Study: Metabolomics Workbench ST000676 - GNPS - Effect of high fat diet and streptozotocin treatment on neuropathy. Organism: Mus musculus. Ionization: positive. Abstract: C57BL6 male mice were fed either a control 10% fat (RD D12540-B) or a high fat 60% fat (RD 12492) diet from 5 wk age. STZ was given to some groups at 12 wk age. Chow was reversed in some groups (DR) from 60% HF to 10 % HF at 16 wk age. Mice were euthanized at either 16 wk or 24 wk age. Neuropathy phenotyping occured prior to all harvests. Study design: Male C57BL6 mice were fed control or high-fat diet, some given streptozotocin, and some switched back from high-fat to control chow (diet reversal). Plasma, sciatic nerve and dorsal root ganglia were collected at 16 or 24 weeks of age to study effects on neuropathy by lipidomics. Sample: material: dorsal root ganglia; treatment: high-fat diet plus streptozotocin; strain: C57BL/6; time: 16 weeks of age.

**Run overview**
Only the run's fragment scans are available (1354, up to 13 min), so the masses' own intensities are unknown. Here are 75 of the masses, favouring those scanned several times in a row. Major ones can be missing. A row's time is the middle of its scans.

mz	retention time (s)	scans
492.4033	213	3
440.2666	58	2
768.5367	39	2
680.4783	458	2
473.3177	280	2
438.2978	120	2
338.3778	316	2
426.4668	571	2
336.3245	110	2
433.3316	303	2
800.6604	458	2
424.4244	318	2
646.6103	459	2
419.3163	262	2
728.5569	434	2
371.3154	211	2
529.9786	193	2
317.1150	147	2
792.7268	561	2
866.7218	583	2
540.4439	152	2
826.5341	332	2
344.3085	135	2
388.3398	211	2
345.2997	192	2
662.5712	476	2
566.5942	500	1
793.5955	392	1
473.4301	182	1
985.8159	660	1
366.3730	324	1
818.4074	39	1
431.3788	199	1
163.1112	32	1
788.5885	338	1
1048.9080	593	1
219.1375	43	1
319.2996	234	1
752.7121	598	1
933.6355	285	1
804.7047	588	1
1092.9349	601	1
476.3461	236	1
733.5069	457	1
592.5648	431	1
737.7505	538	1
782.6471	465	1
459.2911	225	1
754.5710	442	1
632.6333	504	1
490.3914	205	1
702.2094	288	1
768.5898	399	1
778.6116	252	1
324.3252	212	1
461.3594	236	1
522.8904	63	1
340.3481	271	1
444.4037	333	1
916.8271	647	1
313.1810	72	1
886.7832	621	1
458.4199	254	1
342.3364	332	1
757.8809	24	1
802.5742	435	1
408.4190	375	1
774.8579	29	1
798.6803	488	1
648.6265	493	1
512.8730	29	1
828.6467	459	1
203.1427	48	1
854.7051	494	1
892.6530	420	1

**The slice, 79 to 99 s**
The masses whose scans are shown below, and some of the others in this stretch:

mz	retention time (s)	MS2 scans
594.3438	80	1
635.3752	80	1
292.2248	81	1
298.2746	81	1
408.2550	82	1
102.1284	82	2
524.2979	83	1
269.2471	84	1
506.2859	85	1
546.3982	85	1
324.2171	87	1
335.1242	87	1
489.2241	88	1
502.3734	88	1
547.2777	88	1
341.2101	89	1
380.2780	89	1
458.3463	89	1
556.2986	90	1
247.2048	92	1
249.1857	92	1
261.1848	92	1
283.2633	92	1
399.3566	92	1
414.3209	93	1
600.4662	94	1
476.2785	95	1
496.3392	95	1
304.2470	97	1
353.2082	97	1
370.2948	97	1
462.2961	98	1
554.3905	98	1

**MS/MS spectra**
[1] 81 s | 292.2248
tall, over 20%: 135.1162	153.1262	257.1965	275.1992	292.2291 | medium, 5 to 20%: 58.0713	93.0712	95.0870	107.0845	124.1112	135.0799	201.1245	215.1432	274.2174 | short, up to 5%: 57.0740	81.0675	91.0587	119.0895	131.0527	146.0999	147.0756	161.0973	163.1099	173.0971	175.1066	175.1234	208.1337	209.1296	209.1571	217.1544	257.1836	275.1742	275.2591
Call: Composition C18H30NO2+; not identified further.
Annotated peaks:
- 93.0712 C7H9+ (loss of C11H21NO2)
- 107.0845 C8H11+ (loss of C10H19NO2)
- 124.1112 C8H14N+ (loss of C10H16O2)
- 135.0799 C9H11O+ (loss of C9H19NO)
- 135.1162 C10H15+ (loss of C8H15NO2)
- 161.0973 C11H13O+ (loss of C7H17NO)
- 208.1337 C12H18NO2+ (loss of C6H12)
- 215.1432 C15H19O+
- 274.2174 C18H28NO+ (loss of H2O)
- 275.1992 C18H27O2+ (loss of NH3)
- 292.2291 C18H30NO2+ (precursor)

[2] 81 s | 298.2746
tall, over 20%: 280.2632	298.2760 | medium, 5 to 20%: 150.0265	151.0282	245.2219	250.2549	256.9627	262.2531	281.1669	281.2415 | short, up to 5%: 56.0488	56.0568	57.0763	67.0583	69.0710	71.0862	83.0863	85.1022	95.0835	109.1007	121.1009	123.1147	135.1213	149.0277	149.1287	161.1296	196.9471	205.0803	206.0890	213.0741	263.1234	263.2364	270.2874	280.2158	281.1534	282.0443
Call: Likely formula C18H35NO2 ([M+H]+, ion C18H36NO2+).
Annotated peaks:
- 109.1007 C8H13+ (loss of C10H23NO2)
- 250.2549 C17H32N+ (loss of CH4O2)
- 262.2531 C18H32N+ (loss of 2 H2O)
- 280.2632 C18H34NO+ (loss of H2O)
- 298.2760 C18H36NO2+ (precursor)

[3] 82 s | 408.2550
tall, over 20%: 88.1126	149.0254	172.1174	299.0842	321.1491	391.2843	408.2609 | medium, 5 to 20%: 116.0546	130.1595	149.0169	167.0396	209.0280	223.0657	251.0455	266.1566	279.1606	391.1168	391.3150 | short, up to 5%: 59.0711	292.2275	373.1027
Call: Low-mass fragments fit 130.1595 C8H20N+, 88.1126 C5H14N+.

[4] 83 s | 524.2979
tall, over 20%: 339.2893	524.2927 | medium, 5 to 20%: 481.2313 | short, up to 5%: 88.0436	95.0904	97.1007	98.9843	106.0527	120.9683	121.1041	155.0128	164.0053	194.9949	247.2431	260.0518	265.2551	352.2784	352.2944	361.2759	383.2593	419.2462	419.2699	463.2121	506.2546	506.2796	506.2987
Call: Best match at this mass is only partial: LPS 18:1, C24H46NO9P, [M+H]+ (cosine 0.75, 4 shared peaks). Tentative formulas, best first: C24H47NO9P+, score 0.16.

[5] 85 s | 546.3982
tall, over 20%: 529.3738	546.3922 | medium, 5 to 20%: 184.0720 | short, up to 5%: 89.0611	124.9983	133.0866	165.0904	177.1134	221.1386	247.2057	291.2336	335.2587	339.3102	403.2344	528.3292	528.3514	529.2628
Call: Precursor loses NH3 to 529.3738. Low-mass fragments fit 133.0866 C6H13O3+.

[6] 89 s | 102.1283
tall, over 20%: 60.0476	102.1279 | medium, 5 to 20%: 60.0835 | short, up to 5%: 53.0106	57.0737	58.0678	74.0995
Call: Ion formula probably C6H16N+.

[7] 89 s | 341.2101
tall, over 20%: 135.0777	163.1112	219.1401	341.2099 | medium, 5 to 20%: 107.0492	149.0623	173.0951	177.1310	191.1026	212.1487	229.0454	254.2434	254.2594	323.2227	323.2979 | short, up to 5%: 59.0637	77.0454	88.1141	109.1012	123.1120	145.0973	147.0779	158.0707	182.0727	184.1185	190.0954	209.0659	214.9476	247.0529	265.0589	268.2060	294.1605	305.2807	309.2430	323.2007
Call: Ion formula probably C22H29O3+. A better scan would help confirm this.
Annotated peaks:
- 107.0492 C7H7O+
- 163.1112 C11H15O+ (loss of C11H14O2)
- 173.0951 C12H13O+ (loss of C10H16O2)
- 341.2099 C22H29O3+ (precursor)

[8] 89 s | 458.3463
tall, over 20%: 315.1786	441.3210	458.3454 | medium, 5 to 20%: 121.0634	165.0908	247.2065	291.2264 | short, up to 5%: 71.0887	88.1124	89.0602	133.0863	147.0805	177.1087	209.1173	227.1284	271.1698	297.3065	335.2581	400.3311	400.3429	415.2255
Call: Likely formula C25H44O6 ([M+NH4]+, ion C25H48NO6+). Class: Benzene and substituted derivatives.
Ranked candidates for C25H44O6 [M+NH4]+:
- CCCCCCC(C)(C)c1ccc(OCCOCCOCCOCCOCCO)cc1 50%
- CCCCCCCCCc1ccc(OCCOCCOCCOCCOCCO)cc1 6%
- CCC(C)CCC(CC)c1ccc(OCCOCCOCCOCCOCCO)cc1 4%
- CCCCCC(C)(CC)c1ccc(OCCOCCOCCOCCOCCO)cc1 4%
- not listed 36%
Annotated peaks:
- 165.0908 C10H13O2+
- 209.1173 C12H17O3+
- 247.2065 C17H27O+
- 315.1786 C16H27O6+ (loss of C9H21N)
- 441.3210 C25H45O6+ (loss of NH3)
- 458.3454 C25H48NO6+ (precursor)

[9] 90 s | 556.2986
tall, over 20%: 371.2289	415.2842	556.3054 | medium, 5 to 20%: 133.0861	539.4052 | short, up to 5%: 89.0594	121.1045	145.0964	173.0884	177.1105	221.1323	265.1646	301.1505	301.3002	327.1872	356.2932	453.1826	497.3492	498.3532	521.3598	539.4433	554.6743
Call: Ion formula probably C28H47NO8P+. Class: Glycerophospholipids.
Annotated peaks:
- 415.2842 C26H39O4+ (loss of C2H8NO4P)
- 556.3054 C28H47NO8P+ (precursor)

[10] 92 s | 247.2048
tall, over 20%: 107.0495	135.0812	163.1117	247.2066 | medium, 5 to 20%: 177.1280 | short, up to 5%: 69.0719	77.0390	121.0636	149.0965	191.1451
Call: Ion formula probably C17H27O+.
Annotated peaks:
- 107.0495 C7H7O+ (loss of C10H20)
- 135.0812 C9H11O+ (loss of C8H16)
- 149.0965 C10H13O+ (loss of C7H14)
- 163.1117 C11H15O+ (loss of C6H12)
- 177.1280 C12H17O+ (loss of C5H10)
- 247.2066 C17H27O+ (precursor)

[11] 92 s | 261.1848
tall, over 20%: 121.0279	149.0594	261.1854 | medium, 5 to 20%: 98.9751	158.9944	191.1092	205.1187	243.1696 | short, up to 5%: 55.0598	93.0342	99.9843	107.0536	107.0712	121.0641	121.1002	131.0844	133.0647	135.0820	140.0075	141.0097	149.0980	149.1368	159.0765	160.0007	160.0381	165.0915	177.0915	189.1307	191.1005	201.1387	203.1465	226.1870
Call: Tentative formulas, best first: C17H25O2+, score 0.49.

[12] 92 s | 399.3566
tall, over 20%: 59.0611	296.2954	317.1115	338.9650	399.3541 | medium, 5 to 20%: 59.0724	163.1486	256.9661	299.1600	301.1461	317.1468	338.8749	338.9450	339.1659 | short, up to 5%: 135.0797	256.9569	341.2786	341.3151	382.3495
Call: Low-mass fragments fit 163.1486 C12H19+, 59.0611 C2H7N2+.

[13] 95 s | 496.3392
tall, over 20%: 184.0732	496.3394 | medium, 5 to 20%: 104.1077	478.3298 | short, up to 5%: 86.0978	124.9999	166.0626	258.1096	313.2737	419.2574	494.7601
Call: Lipid: LPC 16:0 (C24H50NO7P, [M+H]+).
Annotated peaks:
- 104.1077 C5H14NO+
- 124.9999 C2H6O4P+
- 184.0732 C5H15NO4P+
- 313.2737 C19H37O3+ (loss of C5H14NO4P)
- 478.3298 C24H49NO6P+ (loss of H2O)
- 496.3394 C24H51NO7P+ (precursor)

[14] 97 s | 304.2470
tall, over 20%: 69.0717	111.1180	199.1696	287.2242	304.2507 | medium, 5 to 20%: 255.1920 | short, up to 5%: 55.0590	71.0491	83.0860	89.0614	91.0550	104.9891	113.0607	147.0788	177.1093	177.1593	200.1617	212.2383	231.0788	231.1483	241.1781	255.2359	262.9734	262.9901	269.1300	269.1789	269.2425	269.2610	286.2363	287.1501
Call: Composition C16H34NO4+; not identified further. Class: Carboxylic acids and derivatives.
Annotated peaks:
- 111.1180 C8H15+ (loss of C8H19NO4)
- 113.0607 C6H9O2+
- 199.1696 C12H23O2+ (loss of C4H11NO2)
- 287.2242 C16H31O4+ (loss of NH3)
- 304.2507 C16H34NO4+ (precursor)

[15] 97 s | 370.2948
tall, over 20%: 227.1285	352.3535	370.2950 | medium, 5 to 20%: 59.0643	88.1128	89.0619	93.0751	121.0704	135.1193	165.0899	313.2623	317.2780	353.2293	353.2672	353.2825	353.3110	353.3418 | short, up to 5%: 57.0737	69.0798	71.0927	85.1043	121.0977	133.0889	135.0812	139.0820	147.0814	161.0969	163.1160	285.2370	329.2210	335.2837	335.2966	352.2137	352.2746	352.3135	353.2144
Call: Likely formula C21H36O4 ([M+NH4]+, ion C21H40NO4+).
Ranked candidates for C21H36O4 [M+NH4]+:
- CCCCCCC(C)(C)c1ccc(OCCOCCOCCO)cc1 31%
- 2-[2-[2-(4-nonylphenoxy)ethoxy]ethoxy]ethanol, CCCCCCCCCc1ccc(OCCOCCOCCO)cc1 23%
- CCCCCC(C)(CC)c1ccc(OCCOCCOCCO)cc1 4%
- not listed 42%
Annotated peaks:
- 147.0814 C10H11O+
- 227.1285 C12H19O4+ (loss of C9H21N)
- 353.2672 C21H37O4+ (loss of NH3)
- 370.2950 C21H40NO4+ (precursor)

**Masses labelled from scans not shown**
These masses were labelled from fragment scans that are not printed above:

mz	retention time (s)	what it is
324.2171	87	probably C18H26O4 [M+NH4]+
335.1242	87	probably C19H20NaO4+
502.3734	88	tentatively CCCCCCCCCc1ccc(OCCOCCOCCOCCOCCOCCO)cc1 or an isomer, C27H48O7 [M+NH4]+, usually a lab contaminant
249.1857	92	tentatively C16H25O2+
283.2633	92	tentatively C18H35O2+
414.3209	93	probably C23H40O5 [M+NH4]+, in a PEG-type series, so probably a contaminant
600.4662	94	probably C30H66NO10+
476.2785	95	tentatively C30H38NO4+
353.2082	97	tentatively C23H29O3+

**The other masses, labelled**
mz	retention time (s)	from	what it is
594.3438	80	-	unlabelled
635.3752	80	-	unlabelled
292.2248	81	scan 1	C18H30NO2+
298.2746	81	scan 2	probably C18H35NO2 [M+H]+
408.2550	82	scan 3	unlabelled
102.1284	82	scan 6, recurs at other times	tentatively C6H16N+ (perhaps background, or a peak's tail)
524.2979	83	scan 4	unlabelled
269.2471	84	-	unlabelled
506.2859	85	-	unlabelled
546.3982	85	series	likely a PEG-type polymer or detergent, in a series with steps of C2H4O
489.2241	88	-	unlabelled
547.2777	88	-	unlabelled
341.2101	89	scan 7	tentatively C22H29O3+
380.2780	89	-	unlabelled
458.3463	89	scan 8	probably C25H44O6 [M+NH4]+, in a PEG-type series, so probably a contaminant
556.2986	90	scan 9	tentatively C28H47NO8P+
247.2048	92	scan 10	tentatively C17H27O+
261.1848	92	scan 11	unlabelled
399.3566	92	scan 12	unlabelled
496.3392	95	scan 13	LPC 16:0, C24H50NO7P [M+H]+
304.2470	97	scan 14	C16H34NO4+
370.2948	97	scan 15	probably C21H36O4 [M+NH4]+, in a PEG-type series, so probably a contaminant
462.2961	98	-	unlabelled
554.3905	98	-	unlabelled